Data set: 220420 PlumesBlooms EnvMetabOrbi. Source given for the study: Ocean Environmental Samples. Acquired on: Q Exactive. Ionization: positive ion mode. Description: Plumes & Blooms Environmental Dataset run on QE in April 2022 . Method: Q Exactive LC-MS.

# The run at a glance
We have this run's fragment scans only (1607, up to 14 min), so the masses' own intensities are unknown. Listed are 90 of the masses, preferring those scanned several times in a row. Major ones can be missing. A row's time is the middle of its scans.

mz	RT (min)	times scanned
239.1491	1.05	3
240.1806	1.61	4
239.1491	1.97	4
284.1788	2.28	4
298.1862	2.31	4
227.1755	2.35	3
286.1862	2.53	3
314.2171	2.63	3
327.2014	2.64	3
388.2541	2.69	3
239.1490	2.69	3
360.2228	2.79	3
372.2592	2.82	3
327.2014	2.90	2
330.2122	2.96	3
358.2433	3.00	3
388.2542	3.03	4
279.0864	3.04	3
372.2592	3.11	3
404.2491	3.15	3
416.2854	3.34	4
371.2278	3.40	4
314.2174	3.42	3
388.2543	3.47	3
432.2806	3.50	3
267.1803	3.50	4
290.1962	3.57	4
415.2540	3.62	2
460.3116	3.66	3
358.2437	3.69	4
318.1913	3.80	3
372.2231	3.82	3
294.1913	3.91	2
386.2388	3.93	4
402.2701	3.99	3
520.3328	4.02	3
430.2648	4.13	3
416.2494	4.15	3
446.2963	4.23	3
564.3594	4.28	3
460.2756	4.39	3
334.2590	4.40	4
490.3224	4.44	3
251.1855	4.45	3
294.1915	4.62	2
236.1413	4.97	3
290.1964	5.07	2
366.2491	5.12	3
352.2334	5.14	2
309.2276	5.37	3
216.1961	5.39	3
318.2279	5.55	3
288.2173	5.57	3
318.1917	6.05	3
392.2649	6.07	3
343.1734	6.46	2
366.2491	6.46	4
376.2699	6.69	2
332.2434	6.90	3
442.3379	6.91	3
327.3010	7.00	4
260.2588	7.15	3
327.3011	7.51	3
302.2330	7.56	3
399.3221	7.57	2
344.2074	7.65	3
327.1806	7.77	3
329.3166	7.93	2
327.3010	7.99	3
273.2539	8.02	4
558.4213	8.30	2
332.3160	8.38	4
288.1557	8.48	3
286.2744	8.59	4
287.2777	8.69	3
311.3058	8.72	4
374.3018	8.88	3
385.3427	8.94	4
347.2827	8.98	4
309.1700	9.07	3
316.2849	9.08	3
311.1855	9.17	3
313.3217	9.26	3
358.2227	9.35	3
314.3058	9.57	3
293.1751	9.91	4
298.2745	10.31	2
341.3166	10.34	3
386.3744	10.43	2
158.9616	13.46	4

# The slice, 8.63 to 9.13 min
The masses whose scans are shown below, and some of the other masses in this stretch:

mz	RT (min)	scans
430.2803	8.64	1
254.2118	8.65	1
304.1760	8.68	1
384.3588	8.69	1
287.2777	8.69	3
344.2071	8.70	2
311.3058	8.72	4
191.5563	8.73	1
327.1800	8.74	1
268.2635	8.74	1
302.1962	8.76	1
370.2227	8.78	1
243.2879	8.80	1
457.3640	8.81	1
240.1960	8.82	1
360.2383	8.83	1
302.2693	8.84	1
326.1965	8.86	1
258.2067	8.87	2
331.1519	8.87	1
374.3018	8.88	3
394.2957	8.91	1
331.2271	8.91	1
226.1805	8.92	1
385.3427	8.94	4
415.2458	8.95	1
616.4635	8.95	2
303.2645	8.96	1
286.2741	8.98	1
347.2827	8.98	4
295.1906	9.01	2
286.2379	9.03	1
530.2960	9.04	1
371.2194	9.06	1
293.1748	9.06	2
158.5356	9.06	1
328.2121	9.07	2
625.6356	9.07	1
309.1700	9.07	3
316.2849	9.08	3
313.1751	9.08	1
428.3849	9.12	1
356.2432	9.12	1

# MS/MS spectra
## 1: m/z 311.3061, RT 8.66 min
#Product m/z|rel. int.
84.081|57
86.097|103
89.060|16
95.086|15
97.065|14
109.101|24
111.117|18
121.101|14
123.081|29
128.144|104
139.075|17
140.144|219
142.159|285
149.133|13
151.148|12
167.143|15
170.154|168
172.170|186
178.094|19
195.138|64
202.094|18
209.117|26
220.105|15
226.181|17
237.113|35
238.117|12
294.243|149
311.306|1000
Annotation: Ion C19H39N2O+, likely [M+H]+ of C19H38N2O; structure open. A better scan would help confirm this. Confidence 0.72.
Peak assignments: m/z 311.306 precursor; m/z 172.170 C10H22NO+; m/z 170.154 C10H20NO+; m/z 167.143 C11H19O+; m/z 151.148 C11H19+; m/z 149.133 C11H17+; m/z 142.159 C9H20N+; m/z 140.144 C9H18N+; m/z 128.144 C8H18N+; m/z 123.081 C8H11O+; m/z 121.101 C9H13+; m/z 111.117 C8H15+; m/z 109.101 C8H13+; m/z 97.065 C6H9O+; m/z 95.086 C7H11+; m/z 86.097 C5H12N+; m/z 84.081 C5H10N+

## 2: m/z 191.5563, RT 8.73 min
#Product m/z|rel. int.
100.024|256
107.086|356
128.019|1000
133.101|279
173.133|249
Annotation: No annotation.

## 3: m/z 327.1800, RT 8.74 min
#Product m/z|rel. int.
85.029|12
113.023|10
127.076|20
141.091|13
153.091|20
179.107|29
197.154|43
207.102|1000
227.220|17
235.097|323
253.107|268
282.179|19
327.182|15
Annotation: Ion C17H27O6+, likely [M+H]+ of C17H26O6; structure open. Confidence 0.87.
Peak assignments: m/z 327.182 precursor; m/z 253.107 C13H17O5+ (loss of C4H10O); m/z 207.102 C12H15O3+; m/z 197.154 C12H21O2+

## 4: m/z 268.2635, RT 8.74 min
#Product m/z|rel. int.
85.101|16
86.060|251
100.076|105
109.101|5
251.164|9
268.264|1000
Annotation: Composition C17H34NO+; not identified further. Confidence 1.00.
Chance of each structure for C17H33NO [M+H]+: 1-tridecylpyrrolidin-2-one, CCCCCCCCCCCCCN1CCCC1=O 12%; something else 88%
Peak assignments: m/z 268.264 precursor; m/z 100.076 C5H10NO+; m/z 86.060 C4H8NO+; m/z 85.101 C6H13+

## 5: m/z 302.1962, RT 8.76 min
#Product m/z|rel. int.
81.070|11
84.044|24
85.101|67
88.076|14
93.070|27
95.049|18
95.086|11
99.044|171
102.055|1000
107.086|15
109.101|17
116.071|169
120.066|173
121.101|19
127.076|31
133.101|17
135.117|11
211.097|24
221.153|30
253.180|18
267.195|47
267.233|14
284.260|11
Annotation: Ion C15H28NO5+, likely [M+H]+ of C15H27NO5; structure open. Confidence 0.74. Likely class: Carboxylic acids and derivatives.
Chance of each structure for C15H27NO5 [M+H]+: Glu-C10:0, CCCCCCCCCC(=O)NC(CCC(=O)O)C(=O)O 18%; Asp-C11:0, CCCCCCCCCCC(=O)NC(CC(=O)O)C(=O)O (in silico) 16%; something else 66%
Peak assignments: m/z 120.066 C4H10NO3+; m/z 116.071 C5H10NO2+; m/z 102.055 C4H8NO2+; m/z 99.044 C5H7O2+; m/z 85.101 C6H13+

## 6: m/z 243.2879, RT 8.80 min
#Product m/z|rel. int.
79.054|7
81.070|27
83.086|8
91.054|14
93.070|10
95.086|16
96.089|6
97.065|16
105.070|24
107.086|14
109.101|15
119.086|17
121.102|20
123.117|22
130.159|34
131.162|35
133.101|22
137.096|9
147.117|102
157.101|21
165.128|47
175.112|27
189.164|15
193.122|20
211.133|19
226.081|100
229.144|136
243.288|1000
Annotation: Unassigned.

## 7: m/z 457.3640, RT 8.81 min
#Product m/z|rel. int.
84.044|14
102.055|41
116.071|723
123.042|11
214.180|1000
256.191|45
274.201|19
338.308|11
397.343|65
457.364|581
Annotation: Ion C25H49N2O5+, likely [M+H]+ of C25H48N2O5; structure open. Confidence 0.74.
Peak assignments: m/z 457.364 precursor; m/z 397.343 C23H45N2O3+ (loss of C2H4O2); m/z 256.191 C14H26NO3+; m/z 214.180 C12H24NO2+; m/z 116.071 C5H10NO2+; m/z 102.055 C4H8NO2+

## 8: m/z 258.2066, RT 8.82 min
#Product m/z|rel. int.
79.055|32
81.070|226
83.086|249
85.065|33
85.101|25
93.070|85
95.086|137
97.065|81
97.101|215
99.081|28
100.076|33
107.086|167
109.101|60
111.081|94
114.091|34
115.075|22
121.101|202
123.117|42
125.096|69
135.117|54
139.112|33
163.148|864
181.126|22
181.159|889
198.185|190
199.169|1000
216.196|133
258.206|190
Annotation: Composition C14H28NO3+; not identified further. Confidence 1.00.
Peak assignments: m/z 258.206 precursor; m/z 216.196 C12H26NO2+ (loss of C2H2O); m/z 199.169 C12H23O2+ (loss of C2H5NO); m/z 198.185 C12H24NO+ (loss of C2H4O2); m/z 181.159 C12H21O+ (loss of C2H7NO2); m/z 163.148 C12H19+; m/z 135.117 C10H15+; m/z 125.096 C8H13O+; m/z 123.117 C9H15+; m/z 121.101 C9H13+; m/z 111.081 C7H11O+; m/z 109.101 C8H13+; m/z 107.086 C8H11+; m/z 97.101 C7H13+; m/z 97.065 C6H9O+; m/z 95.086 C7H11+; m/z 93.070 C7H9+; m/z 83.086 C6H11+; m/z 81.070 C6H9+

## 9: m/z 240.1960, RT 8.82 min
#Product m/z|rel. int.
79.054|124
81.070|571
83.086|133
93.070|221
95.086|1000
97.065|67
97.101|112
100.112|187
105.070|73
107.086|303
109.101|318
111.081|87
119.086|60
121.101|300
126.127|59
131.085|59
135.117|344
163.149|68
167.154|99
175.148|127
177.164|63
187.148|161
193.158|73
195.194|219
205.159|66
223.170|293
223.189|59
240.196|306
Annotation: Composition C14H26NO2+; not identified further. Confidence 0.99.
Peak assignments: m/z 240.196 precursor; m/z 223.170 C14H23O2+ (loss of NH3); m/z 205.159 C14H21O+ (loss of H2O + NH3); m/z 193.158 C13H21O+ (loss of CH5NO); m/z 187.148 C14H19+ (loss of 2 H2O + NH3); m/z 177.164 C13H21+ (loss of CH5NO2); m/z 175.148 C13H19+; m/z 163.149 C12H19+ (loss of C2H7NO2); m/z 135.117 C10H15+; m/z 131.085 C10H11+; m/z 121.101 C9H13+; m/z 119.086 C9H11+; m/z 111.081 C7H11O+; m/z 109.101 C8H13+; m/z 107.086 C8H11+; m/z 105.070 C8H9+; m/z 97.101 C7H13+; m/z 97.065 C6H9O+; m/z 95.086 C7H11+; m/z 93.070 C7H9+; m/z 83.086 C6H11+; m/z 81.070 C6H9+; m/z 79.054 C6H7+

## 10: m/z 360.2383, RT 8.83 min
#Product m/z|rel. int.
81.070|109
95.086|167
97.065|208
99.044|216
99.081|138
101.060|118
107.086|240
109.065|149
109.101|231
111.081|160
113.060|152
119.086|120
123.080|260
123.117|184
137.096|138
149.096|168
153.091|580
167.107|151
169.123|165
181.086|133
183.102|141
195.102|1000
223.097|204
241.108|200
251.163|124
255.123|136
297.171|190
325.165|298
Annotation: Best ion formula, uncertain: C18H34NO6+. Confidence 0.57.
Peak assignments: m/z 297.171 C16H25O5+; m/z 195.102 C11H15O3+; m/z 183.102 C10H15O3+; m/z 181.086 C10H13O3+; m/z 169.123 C10H17O2+; m/z 167.107 C10H15O2+; m/z 153.091 C9H13O2+; m/z 149.096 C10H13O+; m/z 137.096 C9H13O+; m/z 123.117 C9H15+; m/z 123.080 C8H11O+; m/z 119.086 C9H11+; m/z 113.060 C6H9O2+; m/z 111.081 C7H11O+; m/z 109.101 C8H13+; m/z 109.065 C7H9O+; m/z 107.086 C8H11+; m/z 101.060 C5H9O2+; m/z 99.081 C6H11O+; m/z 99.044 C5H7O2+; m/z 97.065 C6H9O+; m/z 95.086 C7H11+; m/z 81.070 C6H9+

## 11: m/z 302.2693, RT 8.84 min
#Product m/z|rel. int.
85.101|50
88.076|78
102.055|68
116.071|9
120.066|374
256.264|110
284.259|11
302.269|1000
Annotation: Ion C17H36NO3+, likely [M+H]+ of C17H35NO3; structure open. Confidence 0.89. Likely class: Carboxylic acids and derivatives.
Chance of each structure for C17H35NO3 [M+H]+: CCCCCCCCCCCCCNC(C(=O)O)C(C)O 10%; something else 90%
Peak assignments: m/z 302.269 precursor; m/z 256.264 C16H34NO+ (loss of CH2O2); m/z 120.066 C4H10NO3+; m/z 102.055 C4H8NO2+; m/z 88.076 C4H10NO+; m/z 85.101 C6H13+

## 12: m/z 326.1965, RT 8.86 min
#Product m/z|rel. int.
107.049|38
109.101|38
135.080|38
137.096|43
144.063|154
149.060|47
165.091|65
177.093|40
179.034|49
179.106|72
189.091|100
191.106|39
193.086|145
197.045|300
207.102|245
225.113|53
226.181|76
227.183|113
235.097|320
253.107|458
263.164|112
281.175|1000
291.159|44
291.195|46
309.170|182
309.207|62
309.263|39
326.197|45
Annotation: Ion C17H28NO5+, likely [M+NH4]+ of C17H24O5; structure open. Confidence 0.95.
Peak assignments: m/z 326.197 precursor; m/z 309.170 C17H25O5+ (loss of NH3); m/z 291.159 C17H23O4+ (loss of H2O + NH3); m/z 281.175 C16H25O4+ (loss of CH3NO); m/z 263.164 C16H23O3+ (loss of CH5NO2); m/z 253.107 C13H17O5+ (loss of C4H11N); m/z 226.181 C13H24NO2+; m/z 225.113 C12H17O4+; m/z 207.102 C12H15O3+; m/z 197.045 C9H9O5+; m/z 193.086 C11H13O3+; m/z 179.106 C11H15O2+; m/z 179.034 C9H7O4+; m/z 165.091 C10H13O2+; m/z 149.060 C9H9O2+; m/z 137.096 C9H13O+

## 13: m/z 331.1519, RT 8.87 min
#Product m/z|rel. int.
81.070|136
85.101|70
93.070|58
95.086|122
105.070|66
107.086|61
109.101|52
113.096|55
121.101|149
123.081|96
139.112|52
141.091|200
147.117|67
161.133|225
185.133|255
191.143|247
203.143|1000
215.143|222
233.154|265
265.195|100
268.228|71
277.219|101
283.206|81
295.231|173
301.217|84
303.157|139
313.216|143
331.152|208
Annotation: Elutes with scan 12, and together they fit one molecule, C17H24O5, as [M+NH4]+ there and [M+Na]+ here. That would make the ion C17H24NaO5+.
Peak assignments: m/z 331.152 precursor; m/z 303.157 C16H24NaO4+ (loss of CO); m/z 233.154 C15H21O2+ (loss of C2H3NaO3); m/z 215.143 C15H19O+; m/z 203.143 C14H19O+; m/z 191.143 C13H19O+; m/z 185.133 C14H17+; m/z 161.133 C12H17+; m/z 147.117 C11H15+; m/z 141.091 C8H13O2+; m/z 139.112 C9H15O+; m/z 123.081 C8H11O+; m/z 121.101 C9H13+; m/z 113.096 C7H13O+; m/z 109.101 C8H13+; m/z 107.086 C8H11+; m/z 105.070 C8H9+; m/z 95.086 C7H11+; m/z 93.070 C7H9+; m/z 85.101 C6H13+; m/z 81.070 C6H9+

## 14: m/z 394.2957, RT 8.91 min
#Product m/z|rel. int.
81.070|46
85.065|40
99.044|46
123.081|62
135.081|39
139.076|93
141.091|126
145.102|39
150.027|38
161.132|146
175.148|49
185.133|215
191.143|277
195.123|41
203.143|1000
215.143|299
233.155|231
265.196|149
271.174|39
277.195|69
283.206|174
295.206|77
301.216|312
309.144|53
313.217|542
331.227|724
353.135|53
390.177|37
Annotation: Composition C23H40NO4+; not identified further. Confidence 0.98.
Peak assignments: m/z 331.227 C21H31O3+; m/z 313.217 C21H29O2+; m/z 301.216 C20H29O2+; m/z 295.206 C21H27O+; m/z 283.206 C20H27O+; m/z 277.195 C21H25+; m/z 265.196 C20H25+; m/z 233.155 C15H21O2+; m/z 215.143 C15H19O+; m/z 203.143 C14H19O+; m/z 191.143 C13H19O+; m/z 185.133 C14H17+; m/z 175.148 C13H19+; m/z 161.132 C12H17+; m/z 141.091 C8H13O2+; m/z 139.076 C8H11O2+; m/z 123.081 C8H11O+; m/z 99.044 C5H7O2+; m/z 81.070 C6H9+

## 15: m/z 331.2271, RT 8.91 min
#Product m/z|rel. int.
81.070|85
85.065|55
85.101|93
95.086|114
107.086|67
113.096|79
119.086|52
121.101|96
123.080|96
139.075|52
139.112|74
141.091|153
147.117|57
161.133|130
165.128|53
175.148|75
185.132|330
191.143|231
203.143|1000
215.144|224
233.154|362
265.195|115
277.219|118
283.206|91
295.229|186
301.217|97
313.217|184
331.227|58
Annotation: Composition C21H31O3+; not identified further. Confidence 0.99.
Peak assignments: m/z 331.227 precursor; m/z 313.217 C21H29O2+ (loss of H2O); m/z 301.217 C20H29O2+ (loss of CH2O); m/z 283.206 C20H27O+ (loss of CH4O2); m/z 265.195 C20H25+; m/z 233.154 C15H21O2+ (loss of C6H10O); m/z 215.144 C15H19O+; m/z 203.143 C14H19O+; m/z 191.143 C13H19O+; m/z 185.132 C14H17+; m/z 175.148 C13H19+; m/z 165.128 C11H17O+; m/z 161.133 C12H17+; m/z 147.117 C11H15+; m/z 141.091 C8H13O2+; m/z 139.112 C9H15O+; m/z 139.075 C8H11O2+; m/z 123.080 C8H11O+; m/z 121.101 C9H13+; m/z 119.086 C9H11+; m/z 113.096 C7H13O+; m/z 107.086 C8H11+; m/z 95.086 C7H11+; m/z 85.101 C6H13+; m/z 85.065 C5H9O+; m/z 81.070 C6H9+

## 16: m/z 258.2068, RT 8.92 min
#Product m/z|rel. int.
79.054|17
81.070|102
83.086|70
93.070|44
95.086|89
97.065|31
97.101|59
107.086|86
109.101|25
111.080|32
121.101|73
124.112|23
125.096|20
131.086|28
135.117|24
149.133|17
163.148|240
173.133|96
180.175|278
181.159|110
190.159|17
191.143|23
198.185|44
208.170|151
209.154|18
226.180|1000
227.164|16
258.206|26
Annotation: Composition C14H28NO3+; not identified further. Confidence 1.00. Likely class: Fatty Acyls.
Peak assignments: m/z 258.206 precursor; m/z 226.180 C13H24NO2+ (loss of CH4O); m/z 208.170 C13H22NO+; m/z 198.185 C12H24NO+ (loss of C2H4O2); m/z 181.159 C12H21O+ (loss of C2H7NO2); m/z 180.175 C12H22N+ (loss of C2H6O3); m/z 173.133 C13H17+; m/z 163.148 C12H19+; m/z 121.101 C9H13+; m/z 107.086 C8H11+; m/z 97.101 C7H13+; m/z 95.086 C7H11+; m/z 93.070 C7H9+; m/z 83.086 C6H11+; m/z 81.070 C6H9+

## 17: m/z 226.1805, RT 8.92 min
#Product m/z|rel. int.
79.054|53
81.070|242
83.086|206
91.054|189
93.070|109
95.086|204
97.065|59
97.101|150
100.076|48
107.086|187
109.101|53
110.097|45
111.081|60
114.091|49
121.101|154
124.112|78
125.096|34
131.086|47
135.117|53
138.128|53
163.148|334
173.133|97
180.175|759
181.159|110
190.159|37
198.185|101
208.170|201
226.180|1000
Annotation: Level 3: related to the [M+H-H2O]+ ion of Brassylic acid, O=C(O)CCCCCCCCCCCC(=O)O, with +HN -O (-0.9840 Da). Ion formula C13H24NO2+. Suggests O replaced by NH (such as acid to amide). The formula is firmer than the structure.
Peak assignments: m/z 226.180 precursor; m/z 208.170 C13H22NO+ (loss of H2O); m/z 190.159 C13H20N+ (loss of 2 H2O); m/z 181.159 C12H21O+ (loss of CH3NO); m/z 180.175 C12H22N+ (loss of CH2O2); m/z 173.133 C13H17+ (loss of 2 H2O + NH3); m/z 163.148 C12H19+ (loss of CH5NO2); m/z 138.128 C9H16N+ (loss of C4H8O2); m/z 135.117 C10H15+ (loss of C3H9NO2); m/z 131.086 C10H11+; m/z 125.096 C8H13O+; m/z 124.112 C8H14N+; m/z 121.101 C9H13+; m/z 114.091 C6H12NO+; m/z 111.081 C7H11O+; m/z 110.097 C7H12N+; m/z 109.101 C8H13+; m/z 107.086 C8H11+; m/z 100.076 C5H10NO+; m/z 97.101 C7H13+; m/z 97.065 C6H9O+; m/z 95.086 C7H11+; m/z 93.070 C7H9+; m/z 91.054 C7H7+; m/z 83.086 C6H11+; m/z 81.070 C6H9+; m/z 79.054 C6H7+

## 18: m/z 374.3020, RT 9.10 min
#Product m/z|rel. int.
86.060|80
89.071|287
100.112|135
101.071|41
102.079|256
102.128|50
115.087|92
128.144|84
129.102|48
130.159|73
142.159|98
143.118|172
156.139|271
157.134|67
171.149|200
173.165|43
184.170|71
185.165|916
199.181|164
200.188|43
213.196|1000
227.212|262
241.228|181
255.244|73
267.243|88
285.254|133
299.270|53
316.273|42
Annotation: Best ion formula, uncertain: C19H40N3O4+. Confidence 0.54.
Peak assignments: m/z 299.270 C17H35N2O2+ (loss of C2H5NO2); m/z 285.254 C16H33N2O2+ (loss of C3H7NO2); m/z 267.243 C16H31N2O+; m/z 255.244 C15H31N2O+; m/z 241.228 C14H29N2O+; m/z 227.212 C13H27N2O+; m/z 213.196 C12H25N2O+; m/z 199.181 C11H23N2O+; m/z 185.165 C10H21N2O+; m/z 184.170 C11H22NO+; m/z 173.165 C9H21N2O+; m/z 171.149 C9H19N2O+; m/z 157.134 C8H17N2O+; m/z 156.139 C9H18NO+; m/z 143.118 C7H15N2O+; m/z 142.159 C9H20N+; m/z 130.159 C8H20N+; m/z 129.102 C6H13N2O+; m/z 128.144 C8H18N+; m/z 115.087 C5H11N2O+; m/z 102.128 C6H16N+; m/z 101.071 C4H9N2O+; m/z 100.112 C6H14N+; m/z 89.071 C3H9N2O+; m/z 86.060 C4H8NO+

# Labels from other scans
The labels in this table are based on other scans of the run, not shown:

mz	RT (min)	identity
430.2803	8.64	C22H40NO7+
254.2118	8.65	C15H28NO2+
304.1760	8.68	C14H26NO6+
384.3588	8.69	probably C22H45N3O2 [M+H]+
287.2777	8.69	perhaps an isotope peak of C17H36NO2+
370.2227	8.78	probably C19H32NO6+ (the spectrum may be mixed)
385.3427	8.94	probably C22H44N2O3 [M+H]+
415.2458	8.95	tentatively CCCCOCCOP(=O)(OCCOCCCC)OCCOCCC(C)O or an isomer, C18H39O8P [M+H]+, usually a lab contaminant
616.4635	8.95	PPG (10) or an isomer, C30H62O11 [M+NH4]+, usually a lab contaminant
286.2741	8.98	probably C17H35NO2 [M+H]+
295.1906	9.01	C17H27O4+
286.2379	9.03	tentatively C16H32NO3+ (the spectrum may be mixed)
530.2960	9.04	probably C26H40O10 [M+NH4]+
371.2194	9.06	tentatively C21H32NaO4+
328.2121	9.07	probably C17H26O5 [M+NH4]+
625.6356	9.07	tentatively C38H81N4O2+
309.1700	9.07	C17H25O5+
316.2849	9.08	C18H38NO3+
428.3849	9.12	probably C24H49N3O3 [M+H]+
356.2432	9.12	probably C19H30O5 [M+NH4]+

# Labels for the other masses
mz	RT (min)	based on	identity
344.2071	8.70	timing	probably [M+NH4]+ of the molecule that gives 327.1800 (C17H26O6)
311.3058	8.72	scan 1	probably C19H38N2O [M+H]+
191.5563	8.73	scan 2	not assigned
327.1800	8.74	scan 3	probably C17H26O6 [M+H]+
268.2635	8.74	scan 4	C17H34NO+
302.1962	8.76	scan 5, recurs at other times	probably C15H27NO5 [M+H]+ (perhaps background, or a peak's tail)
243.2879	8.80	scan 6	not assigned
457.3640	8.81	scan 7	probably C25H48N2O5 [M+H]+
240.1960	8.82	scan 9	C14H26NO2+
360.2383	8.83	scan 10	tentatively C18H34NO6+
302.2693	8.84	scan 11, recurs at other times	probably C17H35NO3 [M+H]+ (perhaps background, or a peak's tail)
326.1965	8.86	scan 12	probably C17H24O5 [M+NH4]+
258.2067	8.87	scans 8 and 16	C14H28NO3+
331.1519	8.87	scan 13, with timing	probably [M+Na]+ of the molecule that gives 326.1965 (C17H24O5)
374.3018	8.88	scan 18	tentatively C19H40N3O4+
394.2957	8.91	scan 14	C23H40NO4+
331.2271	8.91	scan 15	C21H31O3+
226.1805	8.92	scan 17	C13H24NO2+
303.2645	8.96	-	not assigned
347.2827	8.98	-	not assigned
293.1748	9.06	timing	probably [M+H-H2O]+ of the molecule that gives 328.2121 (C17H26O5)
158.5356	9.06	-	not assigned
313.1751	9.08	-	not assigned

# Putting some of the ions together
- At 8.74 min, 2 masses probably come from one molecule, C17H26O6: 327.1800 [M+H]+ and 344.2071 [M+NH4]+.
- At 8.86 min, 2 masses probably come from one molecule, C17H24O5: 326.1965 [M+NH4]+ and 331.1519 [M+Na]+.
- At 9.07 min, 2 masses probably come from one molecule, C17H26O5: 328.2121 [M+NH4]+ and 293.1748 [M+H-H2O]+.